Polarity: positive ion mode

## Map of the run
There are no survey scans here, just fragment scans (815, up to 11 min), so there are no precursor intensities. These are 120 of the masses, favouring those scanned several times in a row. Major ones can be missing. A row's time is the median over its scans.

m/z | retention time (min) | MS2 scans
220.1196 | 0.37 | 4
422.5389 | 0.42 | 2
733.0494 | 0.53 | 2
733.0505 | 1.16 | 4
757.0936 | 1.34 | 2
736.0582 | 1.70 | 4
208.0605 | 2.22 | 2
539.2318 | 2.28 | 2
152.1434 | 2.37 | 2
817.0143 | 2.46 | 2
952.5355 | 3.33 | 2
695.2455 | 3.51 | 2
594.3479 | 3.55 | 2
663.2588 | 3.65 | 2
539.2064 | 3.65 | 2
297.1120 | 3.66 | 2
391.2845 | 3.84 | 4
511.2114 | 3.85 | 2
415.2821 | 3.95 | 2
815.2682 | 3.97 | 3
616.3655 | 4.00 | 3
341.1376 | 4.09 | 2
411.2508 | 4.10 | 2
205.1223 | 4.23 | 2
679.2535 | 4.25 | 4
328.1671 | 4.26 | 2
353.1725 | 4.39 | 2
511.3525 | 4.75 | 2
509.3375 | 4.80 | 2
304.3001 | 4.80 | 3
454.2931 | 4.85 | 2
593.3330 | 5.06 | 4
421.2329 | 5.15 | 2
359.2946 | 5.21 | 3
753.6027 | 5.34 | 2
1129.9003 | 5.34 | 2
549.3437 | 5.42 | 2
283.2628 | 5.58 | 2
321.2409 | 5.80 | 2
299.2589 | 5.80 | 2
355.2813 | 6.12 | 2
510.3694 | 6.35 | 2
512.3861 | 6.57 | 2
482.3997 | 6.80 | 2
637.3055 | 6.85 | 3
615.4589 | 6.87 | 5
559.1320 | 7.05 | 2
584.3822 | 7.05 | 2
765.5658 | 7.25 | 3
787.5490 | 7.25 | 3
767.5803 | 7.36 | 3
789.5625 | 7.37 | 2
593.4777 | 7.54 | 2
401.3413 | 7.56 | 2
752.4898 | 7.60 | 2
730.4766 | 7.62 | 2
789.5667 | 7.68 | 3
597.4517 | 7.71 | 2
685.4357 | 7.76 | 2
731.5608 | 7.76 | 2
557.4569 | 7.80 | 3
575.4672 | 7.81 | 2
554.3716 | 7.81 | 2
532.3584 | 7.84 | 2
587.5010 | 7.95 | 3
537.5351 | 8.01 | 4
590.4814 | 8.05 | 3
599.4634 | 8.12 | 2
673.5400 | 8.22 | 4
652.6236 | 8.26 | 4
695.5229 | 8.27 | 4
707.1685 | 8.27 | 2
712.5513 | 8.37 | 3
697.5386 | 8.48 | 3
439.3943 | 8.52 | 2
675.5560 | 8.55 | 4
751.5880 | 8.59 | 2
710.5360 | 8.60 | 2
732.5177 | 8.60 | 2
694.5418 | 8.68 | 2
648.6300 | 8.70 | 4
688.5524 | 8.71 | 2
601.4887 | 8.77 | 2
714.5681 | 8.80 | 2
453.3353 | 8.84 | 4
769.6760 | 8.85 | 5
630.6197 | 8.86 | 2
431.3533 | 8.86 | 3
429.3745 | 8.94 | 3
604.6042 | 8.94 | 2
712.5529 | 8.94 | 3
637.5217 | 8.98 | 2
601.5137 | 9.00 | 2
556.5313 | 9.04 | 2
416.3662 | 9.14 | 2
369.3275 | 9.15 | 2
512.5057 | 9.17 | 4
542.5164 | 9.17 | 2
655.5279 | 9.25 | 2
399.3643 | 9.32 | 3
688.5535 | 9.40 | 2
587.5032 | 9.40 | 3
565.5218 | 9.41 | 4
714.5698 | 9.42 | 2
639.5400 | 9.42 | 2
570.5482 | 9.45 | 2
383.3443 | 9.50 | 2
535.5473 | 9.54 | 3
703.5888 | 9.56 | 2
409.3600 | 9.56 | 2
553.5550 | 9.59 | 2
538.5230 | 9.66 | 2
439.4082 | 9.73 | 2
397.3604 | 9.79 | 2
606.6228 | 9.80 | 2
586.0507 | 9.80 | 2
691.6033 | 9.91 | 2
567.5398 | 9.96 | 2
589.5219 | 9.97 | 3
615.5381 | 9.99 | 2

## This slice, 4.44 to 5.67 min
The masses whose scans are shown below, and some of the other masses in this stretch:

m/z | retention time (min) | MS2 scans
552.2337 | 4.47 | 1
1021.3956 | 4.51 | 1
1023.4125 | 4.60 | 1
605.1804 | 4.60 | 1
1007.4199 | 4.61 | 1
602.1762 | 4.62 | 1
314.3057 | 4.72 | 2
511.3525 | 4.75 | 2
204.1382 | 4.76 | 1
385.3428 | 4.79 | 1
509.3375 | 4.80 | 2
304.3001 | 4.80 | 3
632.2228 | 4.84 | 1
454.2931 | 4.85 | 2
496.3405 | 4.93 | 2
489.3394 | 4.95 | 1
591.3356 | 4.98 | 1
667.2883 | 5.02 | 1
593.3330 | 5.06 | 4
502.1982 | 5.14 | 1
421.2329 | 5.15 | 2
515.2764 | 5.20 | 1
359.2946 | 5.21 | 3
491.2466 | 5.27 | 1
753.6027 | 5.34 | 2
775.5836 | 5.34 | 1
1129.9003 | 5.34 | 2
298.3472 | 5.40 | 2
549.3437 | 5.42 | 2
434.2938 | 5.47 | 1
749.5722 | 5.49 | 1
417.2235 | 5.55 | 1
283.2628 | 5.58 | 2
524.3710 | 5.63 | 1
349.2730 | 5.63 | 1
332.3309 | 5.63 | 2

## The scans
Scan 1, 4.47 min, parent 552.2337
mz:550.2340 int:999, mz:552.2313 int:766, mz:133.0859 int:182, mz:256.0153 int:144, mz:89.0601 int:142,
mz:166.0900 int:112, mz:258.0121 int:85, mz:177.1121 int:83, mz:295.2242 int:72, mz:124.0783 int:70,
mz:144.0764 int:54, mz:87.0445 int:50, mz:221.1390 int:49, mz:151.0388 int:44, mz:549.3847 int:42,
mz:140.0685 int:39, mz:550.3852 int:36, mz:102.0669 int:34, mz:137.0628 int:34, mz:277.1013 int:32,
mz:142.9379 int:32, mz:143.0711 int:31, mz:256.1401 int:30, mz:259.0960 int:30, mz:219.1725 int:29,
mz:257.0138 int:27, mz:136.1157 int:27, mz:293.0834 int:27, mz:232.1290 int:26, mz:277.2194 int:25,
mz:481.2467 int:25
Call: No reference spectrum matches. No formula scored well. Fragments with one fitting formula: 144.0764 C5H10N3O2+, 89.0601 C4H9O2+.

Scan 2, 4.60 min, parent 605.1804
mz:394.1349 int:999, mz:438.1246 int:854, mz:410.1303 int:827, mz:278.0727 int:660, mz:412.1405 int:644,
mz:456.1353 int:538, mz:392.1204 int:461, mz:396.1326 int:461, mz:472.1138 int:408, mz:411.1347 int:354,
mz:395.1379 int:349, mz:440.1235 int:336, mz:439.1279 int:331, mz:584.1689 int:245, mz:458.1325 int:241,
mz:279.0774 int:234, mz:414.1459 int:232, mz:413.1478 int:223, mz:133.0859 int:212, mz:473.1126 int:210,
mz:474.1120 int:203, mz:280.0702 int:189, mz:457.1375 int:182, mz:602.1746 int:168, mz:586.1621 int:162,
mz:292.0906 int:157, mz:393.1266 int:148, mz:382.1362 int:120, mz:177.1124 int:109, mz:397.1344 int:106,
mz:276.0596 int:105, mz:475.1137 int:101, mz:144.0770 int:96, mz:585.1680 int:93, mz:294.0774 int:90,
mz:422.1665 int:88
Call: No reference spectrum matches. No formula scored well.

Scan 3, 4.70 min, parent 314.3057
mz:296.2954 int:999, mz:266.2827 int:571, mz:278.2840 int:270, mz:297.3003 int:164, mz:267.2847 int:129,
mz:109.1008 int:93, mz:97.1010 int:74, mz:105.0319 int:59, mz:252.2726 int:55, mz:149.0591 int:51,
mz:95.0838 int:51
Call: Likely formula C19H39NO2 ([M+H]+, ion C19H40NO2+). (p = 0.96).
Peak formulas, by exact mass:
97.1010 C7H13+
109.1008 C8H13+
278.2840 C19H36N+
296.2954 C19H38NO+

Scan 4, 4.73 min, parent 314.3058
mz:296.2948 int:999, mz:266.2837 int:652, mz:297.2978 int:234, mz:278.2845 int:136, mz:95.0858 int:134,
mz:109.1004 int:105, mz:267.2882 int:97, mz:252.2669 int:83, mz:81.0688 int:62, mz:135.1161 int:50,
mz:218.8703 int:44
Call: Likely formula C19H39NO2 ([M+H]+, ion C19H40NO2+). (p = 0.95).
Peak formulas, by exact mass:
95.0858 C7H11+
109.1004 C8H13+
135.1161 C10H15+
266.2837 C18H36N+
278.2845 C19H36N+
296.2948 C19H38NO+

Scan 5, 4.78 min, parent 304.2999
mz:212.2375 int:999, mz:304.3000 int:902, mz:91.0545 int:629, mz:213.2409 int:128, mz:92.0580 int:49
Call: [M]+ of C21H38N: Benzododecinium, CCCCCCCCCCCC[N+](C)(C)Cc1ccccc1, or an isomer much like it. (p = 0.97).
Peak formulas, by exact mass:
91.0545 C7H7+
212.2375 C14H30N+
304.3000 C21H38N+ precursor

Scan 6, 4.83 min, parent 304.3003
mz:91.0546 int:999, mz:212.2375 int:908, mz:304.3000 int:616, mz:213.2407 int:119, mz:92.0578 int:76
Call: [M]+ of C21H38N: Benzododecinium, CCCCCCCCCCCC[N+](C)(C)Cc1ccccc1, or an isomer much like it. (p = 0.96).
Peak formulas, by exact mass:
91.0546 C7H7+
212.2375 C14H30N+
304.3000 C21H38N+ precursor

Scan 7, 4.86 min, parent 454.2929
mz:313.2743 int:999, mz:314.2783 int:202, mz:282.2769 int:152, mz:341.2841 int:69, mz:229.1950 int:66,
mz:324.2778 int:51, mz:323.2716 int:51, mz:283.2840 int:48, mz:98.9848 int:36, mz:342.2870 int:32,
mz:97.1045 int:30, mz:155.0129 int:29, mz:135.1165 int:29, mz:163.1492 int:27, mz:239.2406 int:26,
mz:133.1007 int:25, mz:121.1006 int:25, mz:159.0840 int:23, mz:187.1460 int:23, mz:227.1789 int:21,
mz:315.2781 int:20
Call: Lipid: LPE 16:0 (C21H44NO7P, [M+H]+).
Peak formulas, by exact mass:
229.1950 C17H25+
313.2743 C19H37O3+
323.2716 C17H40O3P+

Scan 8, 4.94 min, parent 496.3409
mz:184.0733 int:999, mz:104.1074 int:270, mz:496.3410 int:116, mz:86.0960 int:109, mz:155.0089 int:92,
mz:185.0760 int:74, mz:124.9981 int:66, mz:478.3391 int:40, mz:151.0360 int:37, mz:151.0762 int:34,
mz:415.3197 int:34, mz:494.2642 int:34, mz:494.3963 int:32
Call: Fragments are those of a lysophosphatidylcholine. Mass fits LPC 16:0, C24H50NO7P, as [M+H]+.
Peak formulas, by exact mass:
86.0960 C5H12N+
104.1074 C5H14NO+
184.0733 C5H15NO4P+
496.3410 C24H51NO7P+ precursor

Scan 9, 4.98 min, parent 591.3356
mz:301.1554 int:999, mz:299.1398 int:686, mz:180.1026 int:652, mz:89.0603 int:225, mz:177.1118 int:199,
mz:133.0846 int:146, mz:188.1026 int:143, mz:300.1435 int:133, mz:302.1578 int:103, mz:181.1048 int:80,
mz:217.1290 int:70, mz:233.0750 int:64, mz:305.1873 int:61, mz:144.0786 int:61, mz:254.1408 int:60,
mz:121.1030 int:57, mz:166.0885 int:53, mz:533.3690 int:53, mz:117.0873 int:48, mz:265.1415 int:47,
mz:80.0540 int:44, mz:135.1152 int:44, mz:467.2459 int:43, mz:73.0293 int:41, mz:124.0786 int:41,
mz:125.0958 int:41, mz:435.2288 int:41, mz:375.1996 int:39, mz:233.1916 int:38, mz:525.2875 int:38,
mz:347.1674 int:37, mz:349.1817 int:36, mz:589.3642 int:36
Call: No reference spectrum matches. No formula scored well. Fragments with one fitting formula: 89.0603 C4H9O2+.

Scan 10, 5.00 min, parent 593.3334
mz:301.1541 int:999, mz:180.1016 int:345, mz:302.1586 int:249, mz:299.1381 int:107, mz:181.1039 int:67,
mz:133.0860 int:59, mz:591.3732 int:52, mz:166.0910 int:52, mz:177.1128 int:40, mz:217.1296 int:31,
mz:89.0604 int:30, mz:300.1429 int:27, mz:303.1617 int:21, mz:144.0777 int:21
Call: Likely formula C33H44N4O6 ([M+H]+, ion C33H45N4O6+). (p = 0.97).
Peak formulas, by exact mass:
180.1016 C10H14NO2+
299.1381 C17H19N2O3+
301.1541 C17H21N2O3+

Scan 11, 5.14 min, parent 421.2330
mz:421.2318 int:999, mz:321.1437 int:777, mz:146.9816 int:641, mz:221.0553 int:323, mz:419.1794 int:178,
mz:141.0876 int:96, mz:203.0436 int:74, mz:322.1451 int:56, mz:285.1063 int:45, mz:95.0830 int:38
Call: Likely formula C18H39O7P ([M+Na]+, ion C18H39NaO7P+). (p = 0.99). Class: Organic phosphoric acids and derivatives.
Peak formulas, by exact mass:
146.9816 C2H5NaO4P+
203.0436 C6H13NaO4P+
221.0553 C6H15NaO5P+
321.1437 C12H27NaO6P+
421.2318 C18H39NaO7P+ precursor
Structure candidates for C18H39O7P [M+Na]+, most likely first:
Tri(butoxyethyl)phosphate, CCCCOCCOP(=O)(OCCOCCCC)OCCOCCCC: 0.17
not listed: 0.83

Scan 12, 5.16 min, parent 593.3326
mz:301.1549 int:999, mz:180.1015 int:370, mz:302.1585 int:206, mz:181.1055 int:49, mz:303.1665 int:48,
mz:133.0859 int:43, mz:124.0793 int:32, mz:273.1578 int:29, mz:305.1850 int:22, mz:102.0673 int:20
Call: The ion is C33H45N4O6+. (p = 1.00). Class: Tetrapyrroles and derivatives.
Peak formulas, by exact mass:
180.1015 C10H14NO2+
301.1549 C17H21N2O3+
303.1665 C12H23N4O5+

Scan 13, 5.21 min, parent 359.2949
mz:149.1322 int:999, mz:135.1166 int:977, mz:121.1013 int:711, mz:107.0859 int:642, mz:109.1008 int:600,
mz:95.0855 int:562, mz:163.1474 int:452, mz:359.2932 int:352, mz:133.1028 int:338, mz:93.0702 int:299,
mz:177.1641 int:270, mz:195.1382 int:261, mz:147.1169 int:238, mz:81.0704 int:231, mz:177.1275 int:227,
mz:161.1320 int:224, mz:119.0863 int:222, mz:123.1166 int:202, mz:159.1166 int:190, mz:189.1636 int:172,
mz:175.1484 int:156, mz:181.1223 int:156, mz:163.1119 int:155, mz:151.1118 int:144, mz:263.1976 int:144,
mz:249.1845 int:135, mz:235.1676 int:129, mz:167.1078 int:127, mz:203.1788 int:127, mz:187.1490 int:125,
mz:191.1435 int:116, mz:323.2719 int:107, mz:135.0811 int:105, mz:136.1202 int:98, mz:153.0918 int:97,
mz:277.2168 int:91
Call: [M+H-H2O]+, C24H40O3, CC(CCC(=O)O)C1CCC2C3CCC4CC(O)CCC4(C)C3CCC12C, Lithocholic acid [level 2].
Peak formulas, by exact mass:
95.0855 C7H11+
107.0859 C8H11+
109.1008 C8H13+
119.0863 C9H11+
121.1013 C9H13+
123.1166 C9H15+
135.0811 C9H11O+
135.1166 C10H15+
147.1169 C11H15+
149.1322 C11H17+
151.1118 C10H15O+
153.0918 C9H13O2+
159.1166 C12H15+
161.1320 C12H17+
163.1119 C11H15O+
163.1474 C12H19+
167.1078 C10H15O2+
175.1484 C13H19+
177.1275 C12H17O+
177.1641 C13H21+
181.1223 C11H17O2+
187.1490 C14H19+
189.1636 C14H21+
191.1435 C13H19O+
195.1382 C12H19O2+
203.1788 C15H23+
249.1845 C16H25O2+
277.2168 C18H29O2+
359.2932 C24H39O2+ precursor

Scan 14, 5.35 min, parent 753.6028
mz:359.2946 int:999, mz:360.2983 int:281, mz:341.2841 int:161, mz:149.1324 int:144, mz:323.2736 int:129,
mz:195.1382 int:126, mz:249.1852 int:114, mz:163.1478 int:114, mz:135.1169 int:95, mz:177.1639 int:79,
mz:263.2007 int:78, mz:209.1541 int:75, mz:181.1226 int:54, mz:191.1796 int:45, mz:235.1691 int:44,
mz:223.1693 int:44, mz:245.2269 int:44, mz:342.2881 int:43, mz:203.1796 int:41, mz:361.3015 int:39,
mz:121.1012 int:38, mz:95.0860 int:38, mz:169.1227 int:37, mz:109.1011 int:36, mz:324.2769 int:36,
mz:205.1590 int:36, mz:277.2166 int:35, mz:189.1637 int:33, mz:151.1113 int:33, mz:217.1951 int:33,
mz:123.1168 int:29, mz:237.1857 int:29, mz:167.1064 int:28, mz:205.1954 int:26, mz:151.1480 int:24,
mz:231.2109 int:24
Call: The ion is C48H81O6+. (p = 1.00).
Peak formulas, by exact mass:
135.1169 C10H15+
149.1324 C11H17+
163.1478 C12H19+
177.1639 C13H21+
181.1226 C11H17O2+
191.1796 C14H23+
195.1382 C12H19O2+
203.1796 C15H23+
209.1541 C13H21O2+
223.1693 C14H23O2+
235.1691 C15H23O2+
245.2269 C18H29+
249.1852 C16H25O2+
263.2007 C17H27O2+
323.2736 C24H35+
341.2841 C24H37O+
359.2946 C24H39O2+

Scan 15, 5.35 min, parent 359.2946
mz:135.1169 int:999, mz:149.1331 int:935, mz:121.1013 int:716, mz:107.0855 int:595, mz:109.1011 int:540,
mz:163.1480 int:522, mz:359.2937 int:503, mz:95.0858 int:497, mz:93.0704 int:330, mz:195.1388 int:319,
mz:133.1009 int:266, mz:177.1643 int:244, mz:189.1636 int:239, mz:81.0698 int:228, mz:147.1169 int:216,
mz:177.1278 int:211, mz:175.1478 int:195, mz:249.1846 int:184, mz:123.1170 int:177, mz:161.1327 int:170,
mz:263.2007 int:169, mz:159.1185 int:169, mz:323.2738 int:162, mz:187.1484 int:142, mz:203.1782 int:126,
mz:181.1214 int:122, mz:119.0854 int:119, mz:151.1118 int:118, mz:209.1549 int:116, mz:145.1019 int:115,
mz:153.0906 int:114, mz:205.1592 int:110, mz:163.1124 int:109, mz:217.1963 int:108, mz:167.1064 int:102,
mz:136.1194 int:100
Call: The ion is C24H39O2+. (p = 1.00).
Peak formulas, by exact mass:
81.0698 C6H9+
93.0704 C7H9+
95.0858 C7H11+
107.0855 C8H11+
109.1011 C8H13+
119.0854 C9H11+
121.1013 C9H13+
123.1170 C9H15+
133.1009 C10H13+
135.1169 C10H15+
145.1019 C11H13+
147.1169 C11H15+
149.1331 C11H17+
151.1118 C10H15O+
153.0906 C9H13O2+
161.1327 C12H17+
163.1124 C11H15O+
163.1480 C12H19+
167.1064 C10H15O2+
175.1478 C13H19+
177.1278 C12H17O+
177.1643 C13H21+
187.1484 C14H19+
189.1636 C14H21+
195.1388 C12H19O2+
205.1592 C14H21O+
209.1549 C13H21O2+
217.1963 C16H25+
249.1846 C16H25O2+
263.2007 C17H27O2+
323.2738 C24H35+
359.2937 C24H39O2+ precursor

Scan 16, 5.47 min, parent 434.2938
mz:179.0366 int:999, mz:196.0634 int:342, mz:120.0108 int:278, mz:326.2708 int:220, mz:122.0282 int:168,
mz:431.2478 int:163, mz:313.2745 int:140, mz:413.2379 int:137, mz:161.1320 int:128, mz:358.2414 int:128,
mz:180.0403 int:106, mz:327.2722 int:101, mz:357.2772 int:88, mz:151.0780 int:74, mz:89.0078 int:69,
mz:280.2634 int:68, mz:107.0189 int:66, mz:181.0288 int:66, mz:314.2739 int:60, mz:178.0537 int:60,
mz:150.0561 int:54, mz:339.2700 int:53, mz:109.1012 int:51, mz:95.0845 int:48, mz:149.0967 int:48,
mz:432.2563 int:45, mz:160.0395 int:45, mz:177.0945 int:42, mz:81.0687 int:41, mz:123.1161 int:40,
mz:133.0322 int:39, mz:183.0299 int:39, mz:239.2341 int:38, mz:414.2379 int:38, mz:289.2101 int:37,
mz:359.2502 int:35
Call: The ion is C22H44NO5S+. (p = 0.99). Class: Carboxylic acids and derivatives.
Peak formulas, by exact mass:
109.1012 C8H13+
120.0108 C3H6NO2S+
122.0282 C3H8NO2S+
123.1161 C9H15+
149.0967 C10H13O+
150.0561 C8H8NO2+
151.0780 C6H15O2S+
161.1320 C12H17+
177.0945 C8H17O2S+
178.0537 C6H12NO3S+
196.0634 C6H14NO4S+
280.2634 C18H34NO+
313.2745 C19H37O3+
326.2708 C19H36NO3+
358.2414 C19H36NO3S+

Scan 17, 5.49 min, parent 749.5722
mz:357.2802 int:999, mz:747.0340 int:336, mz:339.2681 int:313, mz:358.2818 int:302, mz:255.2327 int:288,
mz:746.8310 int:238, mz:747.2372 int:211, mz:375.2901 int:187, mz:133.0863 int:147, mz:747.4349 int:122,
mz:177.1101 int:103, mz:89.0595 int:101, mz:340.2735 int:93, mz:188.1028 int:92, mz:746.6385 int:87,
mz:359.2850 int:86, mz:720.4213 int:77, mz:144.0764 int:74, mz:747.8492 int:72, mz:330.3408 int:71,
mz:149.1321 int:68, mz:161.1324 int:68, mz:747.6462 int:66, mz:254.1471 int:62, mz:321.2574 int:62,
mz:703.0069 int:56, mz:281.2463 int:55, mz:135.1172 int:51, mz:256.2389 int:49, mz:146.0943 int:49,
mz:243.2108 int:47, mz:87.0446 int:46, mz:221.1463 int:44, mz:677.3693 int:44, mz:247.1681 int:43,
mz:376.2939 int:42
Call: Best ion formula, uncertain: C48H77O6+. (p = 0.86).
Peak formulas, by exact mass:
87.0446 C4H7O2+
135.1172 C10H15+
149.1321 C11H17+
161.1324 C12H17+
243.2108 C18H27+
255.2327 C16H31O2+
321.2574 C24H33+
339.2681 C24H35O+
357.2802 C24H37O2+
375.2901 C24H39O3+

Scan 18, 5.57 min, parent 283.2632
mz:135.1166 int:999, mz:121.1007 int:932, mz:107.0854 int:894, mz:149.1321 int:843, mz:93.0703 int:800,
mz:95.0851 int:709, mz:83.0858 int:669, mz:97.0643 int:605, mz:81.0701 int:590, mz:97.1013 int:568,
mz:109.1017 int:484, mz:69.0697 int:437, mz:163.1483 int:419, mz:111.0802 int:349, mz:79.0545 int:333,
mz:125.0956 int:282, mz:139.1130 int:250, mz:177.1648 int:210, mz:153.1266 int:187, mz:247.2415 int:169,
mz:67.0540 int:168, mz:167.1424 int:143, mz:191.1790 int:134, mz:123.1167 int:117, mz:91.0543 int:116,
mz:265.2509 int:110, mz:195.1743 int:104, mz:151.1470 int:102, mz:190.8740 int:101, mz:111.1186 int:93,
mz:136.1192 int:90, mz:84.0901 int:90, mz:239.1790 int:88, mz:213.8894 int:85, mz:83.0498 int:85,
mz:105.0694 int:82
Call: The ion is C18H35O2+. (p = 1.00).
Peak formulas, by exact mass:
67.0540 C5H7+
69.0697 C5H9+
79.0545 C6H7+
81.0701 C6H9+
83.0498 C5H7O+
83.0858 C6H11+
91.0543 C7H7+
93.0703 C7H9+
95.0851 C7H11+
97.0643 C6H9O+
97.1013 C7H13+
105.0694 C8H9+
107.0854 C8H11+
109.1017 C8H13+
111.0802 C7H11O+
121.1007 C9H13+
123.1167 C9H15+
125.0956 C8H13O+
135.1166 C10H15+
149.1321 C11H17+
153.1266 C10H17O+
167.1424 C11H19O+
195.1743 C13H23O+
247.2415 C18H31+

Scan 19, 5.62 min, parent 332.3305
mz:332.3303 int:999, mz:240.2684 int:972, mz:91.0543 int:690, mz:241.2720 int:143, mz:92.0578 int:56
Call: [M]+ of C23H42N: Benzyl-dimethyl-tetradecylammonium, CCCCCCCCCCCCCC[N+](C)(C)Cc1ccccc1, or an isomer much like it. (p = 0.97).
Peak formulas, by exact mass:
91.0543 C7H7+
240.2684 C16H34N+
332.3303 C23H42N+ precursor

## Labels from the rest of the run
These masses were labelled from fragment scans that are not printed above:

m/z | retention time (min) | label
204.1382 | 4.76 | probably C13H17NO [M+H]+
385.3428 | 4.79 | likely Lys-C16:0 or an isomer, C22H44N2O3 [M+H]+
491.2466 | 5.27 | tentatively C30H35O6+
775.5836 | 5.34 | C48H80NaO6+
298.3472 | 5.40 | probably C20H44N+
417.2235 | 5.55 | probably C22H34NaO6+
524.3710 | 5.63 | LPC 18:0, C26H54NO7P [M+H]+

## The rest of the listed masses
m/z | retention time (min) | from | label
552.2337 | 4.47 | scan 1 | unlabelled
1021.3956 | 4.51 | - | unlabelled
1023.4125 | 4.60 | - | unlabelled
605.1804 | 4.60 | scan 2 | unlabelled
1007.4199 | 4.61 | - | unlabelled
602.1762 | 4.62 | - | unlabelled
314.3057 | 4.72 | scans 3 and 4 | probably C19H39NO2 [M+H]+
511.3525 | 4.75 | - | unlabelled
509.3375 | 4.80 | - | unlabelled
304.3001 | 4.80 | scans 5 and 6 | Benzododecinium or an isomer, C21H38N [M]+, usually a lab contaminant
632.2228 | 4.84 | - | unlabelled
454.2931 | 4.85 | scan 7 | LPE 16:0, C21H44NO7P [M+H]+
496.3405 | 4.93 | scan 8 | LPC 16:0, C24H50NO7P [M+H]+
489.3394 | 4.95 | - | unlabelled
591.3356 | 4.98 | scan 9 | unlabelled
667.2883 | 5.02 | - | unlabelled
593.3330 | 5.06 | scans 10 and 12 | probably C33H44N4O6 [M+H]+
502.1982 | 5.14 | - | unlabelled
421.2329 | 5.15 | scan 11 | probably C18H39O7P [M+Na]+
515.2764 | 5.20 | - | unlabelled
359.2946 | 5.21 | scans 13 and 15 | putatively Lithocholic acid, C24H40O3 [M+H-H2O]+
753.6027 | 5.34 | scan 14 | C48H81O6+
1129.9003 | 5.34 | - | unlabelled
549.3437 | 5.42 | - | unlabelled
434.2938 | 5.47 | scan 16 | C22H44NO5S+
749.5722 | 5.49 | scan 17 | tentatively C48H77O6+
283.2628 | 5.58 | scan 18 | C18H35O2+
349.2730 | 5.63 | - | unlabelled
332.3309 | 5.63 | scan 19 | Benzyl-dimethyl-tetradecylammonium or an isomer, C23H42N [M]+, usually a lab contaminant